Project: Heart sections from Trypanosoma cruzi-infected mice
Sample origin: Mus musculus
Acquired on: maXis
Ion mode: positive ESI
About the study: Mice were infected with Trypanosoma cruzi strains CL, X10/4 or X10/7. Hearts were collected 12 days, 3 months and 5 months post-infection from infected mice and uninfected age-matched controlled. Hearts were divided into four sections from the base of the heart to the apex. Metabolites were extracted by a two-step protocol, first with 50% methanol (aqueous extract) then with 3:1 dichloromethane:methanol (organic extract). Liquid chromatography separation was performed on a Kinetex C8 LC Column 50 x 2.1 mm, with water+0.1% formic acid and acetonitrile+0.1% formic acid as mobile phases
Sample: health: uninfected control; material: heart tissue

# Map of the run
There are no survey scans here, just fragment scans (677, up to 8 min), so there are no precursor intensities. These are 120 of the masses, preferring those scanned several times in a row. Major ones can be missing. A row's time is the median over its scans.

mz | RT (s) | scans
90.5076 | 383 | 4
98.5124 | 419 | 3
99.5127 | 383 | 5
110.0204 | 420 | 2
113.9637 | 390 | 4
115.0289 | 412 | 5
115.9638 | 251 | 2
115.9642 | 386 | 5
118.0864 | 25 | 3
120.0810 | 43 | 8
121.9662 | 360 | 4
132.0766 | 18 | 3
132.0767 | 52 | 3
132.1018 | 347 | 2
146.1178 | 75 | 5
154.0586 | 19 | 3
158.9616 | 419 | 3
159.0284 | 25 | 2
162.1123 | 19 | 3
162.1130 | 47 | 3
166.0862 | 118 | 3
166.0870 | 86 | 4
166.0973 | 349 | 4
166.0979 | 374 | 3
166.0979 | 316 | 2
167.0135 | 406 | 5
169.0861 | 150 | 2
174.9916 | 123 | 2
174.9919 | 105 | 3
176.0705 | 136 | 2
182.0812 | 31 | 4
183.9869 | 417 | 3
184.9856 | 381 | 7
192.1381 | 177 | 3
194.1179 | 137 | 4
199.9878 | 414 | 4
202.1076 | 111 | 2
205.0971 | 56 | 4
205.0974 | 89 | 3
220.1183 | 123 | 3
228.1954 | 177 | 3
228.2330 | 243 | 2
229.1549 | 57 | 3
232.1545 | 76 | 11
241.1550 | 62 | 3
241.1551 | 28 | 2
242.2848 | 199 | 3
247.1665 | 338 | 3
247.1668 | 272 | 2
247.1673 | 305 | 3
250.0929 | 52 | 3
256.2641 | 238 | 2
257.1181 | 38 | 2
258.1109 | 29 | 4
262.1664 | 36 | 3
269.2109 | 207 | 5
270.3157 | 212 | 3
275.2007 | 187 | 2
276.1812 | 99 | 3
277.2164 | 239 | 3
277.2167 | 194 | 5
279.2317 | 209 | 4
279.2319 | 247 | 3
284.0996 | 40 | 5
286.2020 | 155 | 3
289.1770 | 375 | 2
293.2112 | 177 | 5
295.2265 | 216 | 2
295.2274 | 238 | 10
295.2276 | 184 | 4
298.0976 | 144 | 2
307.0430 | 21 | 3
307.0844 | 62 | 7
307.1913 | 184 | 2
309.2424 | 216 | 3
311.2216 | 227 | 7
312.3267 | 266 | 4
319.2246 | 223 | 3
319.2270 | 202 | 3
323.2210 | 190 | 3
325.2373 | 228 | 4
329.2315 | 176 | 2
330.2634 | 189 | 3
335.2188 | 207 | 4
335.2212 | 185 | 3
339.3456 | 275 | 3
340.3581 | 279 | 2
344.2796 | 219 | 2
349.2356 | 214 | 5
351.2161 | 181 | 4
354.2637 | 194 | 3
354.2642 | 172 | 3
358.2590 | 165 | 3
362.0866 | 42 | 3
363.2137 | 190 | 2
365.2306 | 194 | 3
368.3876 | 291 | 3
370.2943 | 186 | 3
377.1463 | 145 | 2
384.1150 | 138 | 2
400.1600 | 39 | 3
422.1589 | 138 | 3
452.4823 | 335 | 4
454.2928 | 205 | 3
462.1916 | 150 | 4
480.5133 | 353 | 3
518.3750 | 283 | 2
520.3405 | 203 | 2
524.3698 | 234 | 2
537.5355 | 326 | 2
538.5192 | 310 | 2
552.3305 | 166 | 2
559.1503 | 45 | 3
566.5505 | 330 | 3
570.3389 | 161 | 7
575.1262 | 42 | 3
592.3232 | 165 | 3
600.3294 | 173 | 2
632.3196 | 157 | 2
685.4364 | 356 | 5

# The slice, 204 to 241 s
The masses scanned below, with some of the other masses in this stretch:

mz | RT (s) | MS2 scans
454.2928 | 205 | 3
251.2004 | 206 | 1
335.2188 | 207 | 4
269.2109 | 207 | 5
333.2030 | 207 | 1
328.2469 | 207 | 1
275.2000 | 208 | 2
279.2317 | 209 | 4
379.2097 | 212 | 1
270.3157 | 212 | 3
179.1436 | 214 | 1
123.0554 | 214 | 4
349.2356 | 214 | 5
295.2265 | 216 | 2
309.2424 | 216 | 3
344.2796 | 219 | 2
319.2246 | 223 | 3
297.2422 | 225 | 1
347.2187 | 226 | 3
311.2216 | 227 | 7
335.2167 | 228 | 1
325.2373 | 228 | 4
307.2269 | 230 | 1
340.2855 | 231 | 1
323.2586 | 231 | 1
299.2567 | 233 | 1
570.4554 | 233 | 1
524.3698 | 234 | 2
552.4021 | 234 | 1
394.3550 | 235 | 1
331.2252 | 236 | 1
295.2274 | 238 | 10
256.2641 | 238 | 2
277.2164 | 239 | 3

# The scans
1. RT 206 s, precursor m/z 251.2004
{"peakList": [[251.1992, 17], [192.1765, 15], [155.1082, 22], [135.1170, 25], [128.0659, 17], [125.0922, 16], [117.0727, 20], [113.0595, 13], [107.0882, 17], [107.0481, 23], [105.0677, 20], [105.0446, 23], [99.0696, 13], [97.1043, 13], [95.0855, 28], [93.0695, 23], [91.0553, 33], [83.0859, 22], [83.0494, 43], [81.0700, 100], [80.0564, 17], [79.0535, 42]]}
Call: Ion formula probably C16H27O2+. Confidence 0.87.
Peak formulas, by exact mass:
- 79.0535 = C6H7+
- 81.0700 = C6H9+
- 83.0494 = C5H7O+
- 83.0859 = C6H11+
- 91.0553 = C7H7+
- 93.0695 = C7H9+
- 95.0855 = C7H11+
- 107.0481 = C7H7O+
- 113.0595 = C6H9O2+
- 135.1170 = C10H15+
- 155.1082 = C9H15O2+ (loss of C7H12)
- 251.1992 = C16H27O2+ (precursor)

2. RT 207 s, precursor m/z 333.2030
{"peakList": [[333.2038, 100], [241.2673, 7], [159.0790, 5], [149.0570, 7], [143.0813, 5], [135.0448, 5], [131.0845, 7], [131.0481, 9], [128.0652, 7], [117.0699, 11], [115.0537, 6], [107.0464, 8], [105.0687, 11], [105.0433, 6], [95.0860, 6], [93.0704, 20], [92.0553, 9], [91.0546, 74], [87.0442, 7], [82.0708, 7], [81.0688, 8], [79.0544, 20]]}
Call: Ion formula probably C20H29O4+. Confidence 0.66.
Peak formulas, by exact mass:
- 79.0544 = C6H7+
- 81.0688 = C6H9+
- 87.0442 = C4H7O2+
- 91.0546 = C7H7+
- 93.0704 = C7H9+
- 95.0860 = C7H11+
- 105.0687 = C8H9+
- 115.0537 = C9H7+
- 117.0699 = C9H9+
- 131.0481 = C9H7O+
- 131.0845 = C10H11+
- 135.0448 = C8H7O2+
- 159.0790 = C11H11O+
- 333.2038 = C20H29O4+ (precursor)

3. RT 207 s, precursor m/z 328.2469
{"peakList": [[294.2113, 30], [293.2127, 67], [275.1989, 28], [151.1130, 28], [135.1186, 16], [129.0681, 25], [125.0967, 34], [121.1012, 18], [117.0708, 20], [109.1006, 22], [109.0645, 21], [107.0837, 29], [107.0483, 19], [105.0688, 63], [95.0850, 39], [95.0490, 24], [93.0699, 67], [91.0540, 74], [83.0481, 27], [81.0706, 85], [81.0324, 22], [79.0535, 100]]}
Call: Ion formula probably C18H34NO4+. Confidence 0.55.
Peak formulas, by exact mass:
- 79.0535 = C6H7+
- 81.0324 = C5H5O+
- 81.0706 = C6H9+
- 83.0481 = C5H7O+
- 91.0540 = C7H7+
- 93.0699 = C7H9+
- 95.0490 = C6H7O+
- 95.0850 = C7H11+
- 105.0688 = C8H9+
- 107.0483 = C7H7O+
- 109.0645 = C7H9O+
- 109.1006 = C8H13+
- 117.0708 = C9H9+
- 121.1012 = C9H13+
- 125.0967 = C8H13O+
- 151.1130 = C10H15O+
- 275.1989 = C18H27O2+ (loss of 2 H2O + NH3)
- 293.2127 = C18H29O3+ (loss of H2O + NH3)

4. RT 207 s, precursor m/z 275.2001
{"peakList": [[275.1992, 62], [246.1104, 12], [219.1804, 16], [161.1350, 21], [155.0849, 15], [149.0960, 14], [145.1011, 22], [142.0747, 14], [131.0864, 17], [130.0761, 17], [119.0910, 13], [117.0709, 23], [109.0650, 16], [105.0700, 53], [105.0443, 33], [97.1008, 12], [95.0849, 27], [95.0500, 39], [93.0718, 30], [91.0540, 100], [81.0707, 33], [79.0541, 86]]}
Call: Tentatively Nandrolone, CC12CCC3C4CCC(=O)C=C4CCC3C1CCC2O (C18H26O2, [M+H]+). Confidence 0.56.
Peak formulas, by exact mass:
- 79.0541 = C6H7+
- 81.0707 = C6H9+
- 91.0540 = C7H7+
- 95.0500 = C6H7O+
- 95.0849 = C7H11+
- 97.1008 = C7H13+
- 105.0700 = C8H9+
- 109.0650 = C7H9O+
- 117.0709 = C9H9+
- 131.0864 = C10H11+
- 145.1011 = C11H13+
- 149.0960 = C10H13O+
- 275.1992 = C18H27O2+ (precursor)
Chance of each structure for C18H26O2 [M+H]+:
- Nandrolone, CC12CCC3C4CCC(=O)C=C4CCC3C1CCC2O (56%)
- CC12CC3CCC4=CC(=O)CCC4C3CC1CCC2O (7%)
- 17beta-hydroxy-3-oxo-19-nor-5alpha-androst-1-ene, CC12CCC3C4=CCC(=O)CC4CCC3C1CCC2O (5%)
- none of these (32%)

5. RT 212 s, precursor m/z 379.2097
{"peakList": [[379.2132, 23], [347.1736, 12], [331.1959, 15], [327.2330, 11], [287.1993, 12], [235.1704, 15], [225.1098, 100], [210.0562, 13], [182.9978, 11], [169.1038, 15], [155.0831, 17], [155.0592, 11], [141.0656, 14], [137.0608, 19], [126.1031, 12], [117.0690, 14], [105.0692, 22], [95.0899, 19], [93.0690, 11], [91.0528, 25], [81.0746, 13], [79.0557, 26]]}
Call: Ion formula probably C17H27N6O4+. The call may need more than this one scan. Confidence 0.58.
Peak formulas, by exact mass:
- 79.0557 = C6H7+
- 91.0528 = C7H7+
- 93.0690 = C7H9+
- 105.0692 = C8H9+
- 117.0690 = C9H9+
- 126.1031 = C6H12N3+
- 137.0608 = C8H9O2+
- 141.0656 = C6H9N2O2+
- 155.0592 = C10H7N2+
- 155.0831 = C7H11N2O2+
- 225.1098 = C8H13N6O2+
- 379.2132 = C17H27N6O4+ (precursor)
Chance of each structure for C17H26N6O4 [M+H]+:
- Gly-Arg-Phe, NCC(=O)NC(CCCN=C(N)N)C(=O)NC(Cc1ccccc1)C(=O)O (39%)
- none of these (61%)

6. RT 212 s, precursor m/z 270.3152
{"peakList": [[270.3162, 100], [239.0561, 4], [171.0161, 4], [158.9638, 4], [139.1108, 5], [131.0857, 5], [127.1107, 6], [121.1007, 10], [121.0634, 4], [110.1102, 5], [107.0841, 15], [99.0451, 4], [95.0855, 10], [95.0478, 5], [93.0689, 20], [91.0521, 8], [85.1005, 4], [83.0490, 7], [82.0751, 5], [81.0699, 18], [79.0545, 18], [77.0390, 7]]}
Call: Ion formula probably C18H40N+.

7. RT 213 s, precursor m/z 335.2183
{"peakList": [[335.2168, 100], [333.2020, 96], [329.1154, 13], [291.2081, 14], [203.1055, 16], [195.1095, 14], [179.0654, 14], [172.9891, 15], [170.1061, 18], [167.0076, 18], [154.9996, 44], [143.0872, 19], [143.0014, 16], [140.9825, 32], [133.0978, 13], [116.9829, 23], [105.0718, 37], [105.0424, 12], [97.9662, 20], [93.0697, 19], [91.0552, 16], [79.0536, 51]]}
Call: Unassigned.

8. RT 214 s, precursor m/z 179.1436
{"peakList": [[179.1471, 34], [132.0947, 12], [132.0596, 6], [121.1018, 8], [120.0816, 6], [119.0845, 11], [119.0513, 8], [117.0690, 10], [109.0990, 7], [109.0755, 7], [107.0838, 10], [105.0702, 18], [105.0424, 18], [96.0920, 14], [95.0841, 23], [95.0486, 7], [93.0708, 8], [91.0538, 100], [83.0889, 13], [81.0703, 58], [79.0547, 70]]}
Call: The ion is C12H19O+. Confidence 1.00.
Peak formulas, by exact mass:
- 79.0547 = C6H7+
- 81.0703 = C6H9+ (loss of C6H10O)
- 91.0538 = C7H7+ (loss of C5H12O)
- 93.0708 = C7H9+ (loss of C5H10O)
- 95.0486 = C6H7O+ (loss of C6H12)
- 95.0841 = C7H11+ (loss of C5H8O)
- 105.0702 = C8H9+ (loss of C4H10O)
- 117.0690 = C9H9+
- 119.0845 = C9H11+ (loss of C3H8O)
- 121.1018 = C9H13+ (loss of C3H6O)

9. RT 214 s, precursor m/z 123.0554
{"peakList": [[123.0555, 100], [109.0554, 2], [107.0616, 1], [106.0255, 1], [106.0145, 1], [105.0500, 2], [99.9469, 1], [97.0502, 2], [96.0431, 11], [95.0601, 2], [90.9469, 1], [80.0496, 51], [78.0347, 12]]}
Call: [M+H]+ of C6H6N2O, probably Nicotinamide, NC(=O)c1cccnc1. Confidence 0.90. Likely class: Pyridines and derivatives.
Peak formulas, by exact mass:
- 78.0347 = C5H4N+ (loss of CH3NO)
- 80.0496 = C5H6N+ (loss of HNCO)
- 96.0431 = C5H6NO+ (loss of HCN)
- 123.0555 = C6H7N2O+ (precursor)
Chance of each structure for C6H6N2O [M+H]+:
- Nicotinamide, NC(=O)c1cccnc1 (90%)
- none of these (10%)

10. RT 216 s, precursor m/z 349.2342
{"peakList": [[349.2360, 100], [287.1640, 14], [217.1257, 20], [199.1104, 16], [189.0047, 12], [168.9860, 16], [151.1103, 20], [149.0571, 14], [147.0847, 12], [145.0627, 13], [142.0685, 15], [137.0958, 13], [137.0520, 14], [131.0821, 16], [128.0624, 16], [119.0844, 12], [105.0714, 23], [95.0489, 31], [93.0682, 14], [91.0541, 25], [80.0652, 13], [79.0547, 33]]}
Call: Ion formula probably C21H33O4+. A better scan would help confirm this.

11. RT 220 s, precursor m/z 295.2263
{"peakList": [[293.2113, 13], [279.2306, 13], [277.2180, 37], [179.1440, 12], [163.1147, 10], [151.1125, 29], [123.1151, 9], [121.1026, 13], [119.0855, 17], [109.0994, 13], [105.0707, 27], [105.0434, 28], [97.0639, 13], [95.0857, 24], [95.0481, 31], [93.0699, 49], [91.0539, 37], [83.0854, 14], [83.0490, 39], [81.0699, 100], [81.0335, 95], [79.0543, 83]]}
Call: The ion is C18H31O3+. A better scan would help confirm this. Confidence 0.97.
Peak formulas, by exact mass:
- 79.0543 = C6H7+
- 81.0335 = C5H5O+
- 81.0699 = C6H9+
- 83.0490 = C5H7O+
- 83.0854 = C6H11+
- 91.0539 = C7H7+
- 93.0699 = C7H9+
- 95.0481 = C6H7O+
- 95.0857 = C7H11+
- 97.0639 = C6H9O+
- 105.0707 = C8H9+
- 119.0855 = C9H11+
- 121.1026 = C9H13+
- 151.1125 = C10H15O+
- 179.1440 = C12H19O+
- 277.2180 = C18H29O2+ (loss of H2O)

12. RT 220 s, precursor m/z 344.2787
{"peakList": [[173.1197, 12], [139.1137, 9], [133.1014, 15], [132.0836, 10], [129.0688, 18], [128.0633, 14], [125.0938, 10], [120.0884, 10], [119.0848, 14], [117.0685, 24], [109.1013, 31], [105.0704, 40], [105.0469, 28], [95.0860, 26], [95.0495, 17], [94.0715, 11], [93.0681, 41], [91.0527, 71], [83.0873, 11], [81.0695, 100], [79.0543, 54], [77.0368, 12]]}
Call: Likely formula C19H34O4 ([M+NH4]+, ion C19H38NO4+). Confidence 0.86.
Peak formulas, by exact mass:
- 79.0543 = C6H7+
- 81.0695 = C6H9+
- 91.0527 = C7H7+
- 95.0495 = C6H7O+
- 95.0860 = C7H11+
- 105.0704 = C8H9+
- 109.1013 = C8H13+
- 117.0685 = C9H9+
- 119.0848 = C9H11+
- 129.0688 = C10H9+
- 133.1014 = C10H13+

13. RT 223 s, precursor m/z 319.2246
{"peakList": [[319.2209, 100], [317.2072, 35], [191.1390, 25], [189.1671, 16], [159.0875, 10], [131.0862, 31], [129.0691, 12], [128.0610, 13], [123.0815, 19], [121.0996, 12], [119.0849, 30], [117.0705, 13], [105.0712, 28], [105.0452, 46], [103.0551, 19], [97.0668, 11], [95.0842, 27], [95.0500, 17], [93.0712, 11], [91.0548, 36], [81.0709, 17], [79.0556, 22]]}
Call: Ranked ion formulas (unconfirmed): C15H31N2O5+ 0.11. Fragments with one fitting formula: 131.0862 C10H11+, 117.0705 C9H9+, 103.0551 C8H7+, 93.0712 C7H9+, 91.0548 C7H7+, 81.0709 C6H9+, 79.0556 C6H7+. Commonly read as 91.0548 (benzyl or tropylium), though other structures fit.

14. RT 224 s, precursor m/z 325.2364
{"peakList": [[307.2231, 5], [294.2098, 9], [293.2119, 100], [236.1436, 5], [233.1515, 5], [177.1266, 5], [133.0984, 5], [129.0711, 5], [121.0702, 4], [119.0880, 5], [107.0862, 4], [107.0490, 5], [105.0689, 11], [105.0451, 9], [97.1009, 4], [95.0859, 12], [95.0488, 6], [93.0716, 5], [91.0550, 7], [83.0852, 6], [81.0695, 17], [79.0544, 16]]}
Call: Likely formula C19H32O4 ([M+H]+, ion C19H33O4+). Confidence 0.85.
Peak formulas, by exact mass:
- 79.0544 = C6H7+
- 81.0695 = C6H9+
- 83.0852 = C6H11+
- 91.0550 = C7H7+
- 95.0488 = C6H7O+
- 95.0859 = C7H11+
- 97.1009 = C7H13+
- 105.0689 = C8H9+
- 107.0490 = C7H7O+
- 107.0862 = C8H11+
- 129.0711 = C10H9+
- 177.1266 = C12H17O+
- 293.2119 = C18H29O3+ (loss of CH4O)

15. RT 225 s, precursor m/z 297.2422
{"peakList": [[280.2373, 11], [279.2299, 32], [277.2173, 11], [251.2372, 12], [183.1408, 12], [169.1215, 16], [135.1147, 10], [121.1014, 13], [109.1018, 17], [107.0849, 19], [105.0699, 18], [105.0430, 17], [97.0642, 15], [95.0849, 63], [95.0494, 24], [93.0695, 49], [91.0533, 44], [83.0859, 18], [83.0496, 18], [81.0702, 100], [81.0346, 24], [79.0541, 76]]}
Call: The ion is C18H33O3+. A better scan would help confirm this. Confidence 0.98.
Peak formulas, by exact mass:
- 79.0541 = C6H7+
- 81.0346 = C5H5O+
- 81.0702 = C6H9+
- 83.0496 = C5H7O+
- 83.0859 = C6H11+
- 91.0533 = C7H7+
- 93.0695 = C7H9+
- 95.0494 = C6H7O+
- 95.0849 = C7H11+
- 97.0642 = C6H9O+
- 105.0699 = C8H9+
- 107.0849 = C8H11+
- 109.1018 = C8H13+
- 121.1014 = C9H13+
- 169.1215 = C10H17O2+
- 251.2372 = C17H31O+ (loss of CH2O2)
- 279.2299 = C18H31O2+ (loss of H2O)

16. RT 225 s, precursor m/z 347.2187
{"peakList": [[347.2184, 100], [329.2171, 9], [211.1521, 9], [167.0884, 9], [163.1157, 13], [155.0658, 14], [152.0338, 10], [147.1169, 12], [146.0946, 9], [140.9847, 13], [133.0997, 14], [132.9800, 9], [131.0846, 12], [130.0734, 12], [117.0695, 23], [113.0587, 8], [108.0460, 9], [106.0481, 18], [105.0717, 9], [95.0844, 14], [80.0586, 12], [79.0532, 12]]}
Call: Appears at about the same time as scan 14, and the two masses fit one molecule, C19H32O4, as [M+H]+ there and [M+Na]+ here. Without that clue: The ion is C21H31O4+. A better scan would help confirm this.

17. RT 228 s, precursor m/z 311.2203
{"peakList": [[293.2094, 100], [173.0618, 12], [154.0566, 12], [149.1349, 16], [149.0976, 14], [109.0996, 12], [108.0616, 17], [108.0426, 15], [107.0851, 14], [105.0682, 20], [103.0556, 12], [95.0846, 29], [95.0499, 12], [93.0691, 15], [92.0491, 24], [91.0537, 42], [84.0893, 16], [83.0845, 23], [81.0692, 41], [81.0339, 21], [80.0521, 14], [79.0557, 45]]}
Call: Ion formula probably C18H31O4+. Confidence 0.60.
Peak formulas, by exact mass:
- 79.0557 = C6H7+
- 81.0339 = C5H5O+
- 81.0692 = C6H9+
- 83.0845 = C6H11+
- 91.0537 = C7H7+
- 93.0691 = C7H9+
- 95.0499 = C6H7O+
- 95.0846 = C7H11+
- 103.0556 = C8H7+
- 107.0851 = C8H11+
- 149.0976 = C10H13O+
- 293.2094 = C18H29O3+ (loss of H2O)

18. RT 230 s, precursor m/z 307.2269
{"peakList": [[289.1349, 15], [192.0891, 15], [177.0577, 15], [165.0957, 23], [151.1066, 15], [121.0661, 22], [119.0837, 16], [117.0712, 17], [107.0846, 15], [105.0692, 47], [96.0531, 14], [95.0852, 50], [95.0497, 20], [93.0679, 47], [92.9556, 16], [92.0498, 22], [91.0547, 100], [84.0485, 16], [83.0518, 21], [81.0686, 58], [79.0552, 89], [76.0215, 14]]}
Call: The ion is C19H31O3+. Confidence 0.99.
Peak formulas, by exact mass:
- 79.0552 = C6H7+
- 81.0686 = C6H9+
- 91.0547 = C7H7+
- 95.0497 = C6H7O+
- 95.0852 = C7H11+
- 105.0692 = C8H9+
- 107.0846 = C8H11+
- 117.0712 = C9H9+
- 121.0661 = C8H9O+
Chance of each structure for C19H30O3 [M+H]+:
- Oxandrolone, CC12COC(=O)CC1CCC1C2CCC2(C)C1CCC2(C)O (10%)
- none of these (90%)

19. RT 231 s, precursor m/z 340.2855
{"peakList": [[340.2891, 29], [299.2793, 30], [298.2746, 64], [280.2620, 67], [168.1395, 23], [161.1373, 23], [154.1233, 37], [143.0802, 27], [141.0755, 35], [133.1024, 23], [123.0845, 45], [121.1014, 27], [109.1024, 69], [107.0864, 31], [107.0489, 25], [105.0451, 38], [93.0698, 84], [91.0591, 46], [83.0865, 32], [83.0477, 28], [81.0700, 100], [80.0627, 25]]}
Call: Ion formula probably C20H38NO3+. Confidence 0.80.
Peak formulas, by exact mass:
- 81.0700 = C6H9+
- 83.0477 = C5H7O+
- 83.0865 = C6H11+
- 93.0698 = C7H9+
- 107.0489 = C7H7O+
- 107.0864 = C8H11+
- 109.1024 = C8H13+
- 121.1014 = C9H13+
- 133.1024 = C10H13+
- 154.1233 = C9H16NO+
- 168.1395 = C10H18NO+
- 280.2620 = C18H34NO+ (loss of C2H4O2)
- 298.2746 = C18H36NO2+ (loss of C2H2O)

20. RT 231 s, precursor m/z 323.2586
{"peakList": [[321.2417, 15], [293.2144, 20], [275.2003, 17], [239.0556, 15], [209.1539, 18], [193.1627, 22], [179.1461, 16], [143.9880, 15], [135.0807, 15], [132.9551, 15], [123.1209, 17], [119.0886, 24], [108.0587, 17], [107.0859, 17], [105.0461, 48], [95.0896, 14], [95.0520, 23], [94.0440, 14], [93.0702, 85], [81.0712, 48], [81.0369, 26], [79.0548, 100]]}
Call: The ion is C20H35O3+. Confidence 0.93.
Peak formulas, by exact mass:
- 79.0548 = C6H7+
- 81.0712 = C6H9+
- 93.0702 = C7H9+
- 107.0859 = C8H11+
- 135.0807 = C9H11O+
- 209.1539 = C13H21O2+
- 275.2003 = C18H27O2+

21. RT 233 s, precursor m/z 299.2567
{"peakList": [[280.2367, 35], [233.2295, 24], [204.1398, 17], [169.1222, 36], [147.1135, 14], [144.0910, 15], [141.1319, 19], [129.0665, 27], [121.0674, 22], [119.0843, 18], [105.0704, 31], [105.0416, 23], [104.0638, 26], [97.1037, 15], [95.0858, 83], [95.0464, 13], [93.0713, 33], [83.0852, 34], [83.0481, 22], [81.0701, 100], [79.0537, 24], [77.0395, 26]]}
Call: Ion formula probably C18H35O3+. Confidence 0.74.
Peak formulas, by exact mass:
- 77.0395 = C6H5+
- 79.0537 = C6H7+
- 81.0701 = C6H9+
- 83.0481 = C5H7O+
- 83.0852 = C6H11+
- 93.0713 = C7H9+
- 95.0858 = C7H11+
- 105.0704 = C8H9+
- 119.0843 = C9H11+
- 169.1222 = C10H17O2+

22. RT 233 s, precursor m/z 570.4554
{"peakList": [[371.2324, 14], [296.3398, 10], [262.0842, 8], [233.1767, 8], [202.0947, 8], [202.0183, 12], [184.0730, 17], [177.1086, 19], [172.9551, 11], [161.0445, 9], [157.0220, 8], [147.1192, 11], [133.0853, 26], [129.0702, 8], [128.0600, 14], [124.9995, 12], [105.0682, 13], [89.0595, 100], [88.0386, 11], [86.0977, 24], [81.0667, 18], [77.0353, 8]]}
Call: Fragments with one fitting formula: 129.0702 C10H9+, 89.0595 C4H9O2+, 88.0386 C3H6NO2+, 86.0977 C5H12N+. Commonly read as 89.0595 (polyethylene glycol unit), though other structures fit.

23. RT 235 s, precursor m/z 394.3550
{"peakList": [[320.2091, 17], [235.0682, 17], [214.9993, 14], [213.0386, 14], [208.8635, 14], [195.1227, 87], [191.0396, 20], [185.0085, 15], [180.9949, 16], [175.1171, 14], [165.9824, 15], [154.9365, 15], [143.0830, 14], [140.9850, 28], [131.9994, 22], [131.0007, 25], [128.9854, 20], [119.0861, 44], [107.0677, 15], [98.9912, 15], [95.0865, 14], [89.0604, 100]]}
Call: Fragments with one fitting formula: 119.0861 C9H11+, 95.0865 C7H11+, 89.0604 C4H9O2+. Commonly read as 89.0604 (polyethylene glycol unit), though other structures fit.

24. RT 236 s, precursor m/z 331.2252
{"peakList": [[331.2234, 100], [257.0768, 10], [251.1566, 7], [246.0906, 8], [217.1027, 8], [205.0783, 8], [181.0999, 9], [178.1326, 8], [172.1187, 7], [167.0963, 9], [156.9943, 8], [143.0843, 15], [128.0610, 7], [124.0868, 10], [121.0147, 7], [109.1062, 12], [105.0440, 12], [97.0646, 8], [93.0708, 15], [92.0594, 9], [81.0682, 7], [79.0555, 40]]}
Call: Ion formula probably C21H31O3+. A better scan would help confirm this.

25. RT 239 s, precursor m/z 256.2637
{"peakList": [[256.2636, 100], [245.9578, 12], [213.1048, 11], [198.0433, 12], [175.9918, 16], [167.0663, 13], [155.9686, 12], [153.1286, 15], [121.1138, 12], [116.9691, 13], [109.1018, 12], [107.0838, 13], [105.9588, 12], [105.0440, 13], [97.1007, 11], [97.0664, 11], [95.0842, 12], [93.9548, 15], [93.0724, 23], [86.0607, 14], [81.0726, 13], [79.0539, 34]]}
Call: The ion is C16H34NO+. Much of the strong signal is not assigned to this ion.

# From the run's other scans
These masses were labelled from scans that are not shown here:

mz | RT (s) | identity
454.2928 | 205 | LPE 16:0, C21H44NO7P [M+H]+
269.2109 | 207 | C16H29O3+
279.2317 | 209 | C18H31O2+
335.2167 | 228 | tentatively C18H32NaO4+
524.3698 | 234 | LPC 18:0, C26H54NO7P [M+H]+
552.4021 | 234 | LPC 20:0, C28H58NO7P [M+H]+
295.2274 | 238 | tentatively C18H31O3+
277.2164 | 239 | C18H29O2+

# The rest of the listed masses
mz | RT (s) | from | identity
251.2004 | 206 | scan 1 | tentatively C16H27O2+
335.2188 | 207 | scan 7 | no label
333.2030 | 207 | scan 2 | tentatively C20H29O4+
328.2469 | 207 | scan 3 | tentatively C18H34NO4+
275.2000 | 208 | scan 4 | tentatively Nandrolone, C18H26O2 [M+H]+
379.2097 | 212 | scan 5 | tentatively C17H27N6O4+
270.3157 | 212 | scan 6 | tentatively C18H40N+
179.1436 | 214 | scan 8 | C12H19O+
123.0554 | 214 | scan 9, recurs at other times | likely Nicotinamide, C6H6N2O [M+H]+ (perhaps background, or a peak's tail)
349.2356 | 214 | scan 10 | tentatively C21H33O4+
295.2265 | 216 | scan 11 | probably C18H31O3+
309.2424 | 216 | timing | probably [M+H-H2O]+ of the molecule that gives 344.2796 (C19H34O4)
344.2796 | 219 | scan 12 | probably C19H34O4 [M+NH4]+
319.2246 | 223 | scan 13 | no label
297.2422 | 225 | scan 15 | probably C18H33O3+
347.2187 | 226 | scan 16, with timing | probably C21H31O4+, though it may just be [M+Na]+ of the molecule that gives 325.2373 (C19H32O4)
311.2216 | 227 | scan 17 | tentatively C18H31O4+
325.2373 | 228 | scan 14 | probably C19H32O4 [M+H]+
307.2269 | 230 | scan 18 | C19H31O3+
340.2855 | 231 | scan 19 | tentatively C20H38NO3+
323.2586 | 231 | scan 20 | C20H35O3+
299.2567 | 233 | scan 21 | tentatively C18H35O3+
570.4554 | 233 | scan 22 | no label
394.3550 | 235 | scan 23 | no label
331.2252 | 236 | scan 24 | tentatively C21H31O3+
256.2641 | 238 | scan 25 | probably C16H34NO+ (the spectrum may be mixed)

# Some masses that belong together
- At 219 s, 2 masses probably come from one molecule, C19H34O4: 344.2796 [M+NH4]+ and 309.2424 [M+H-H2O]+.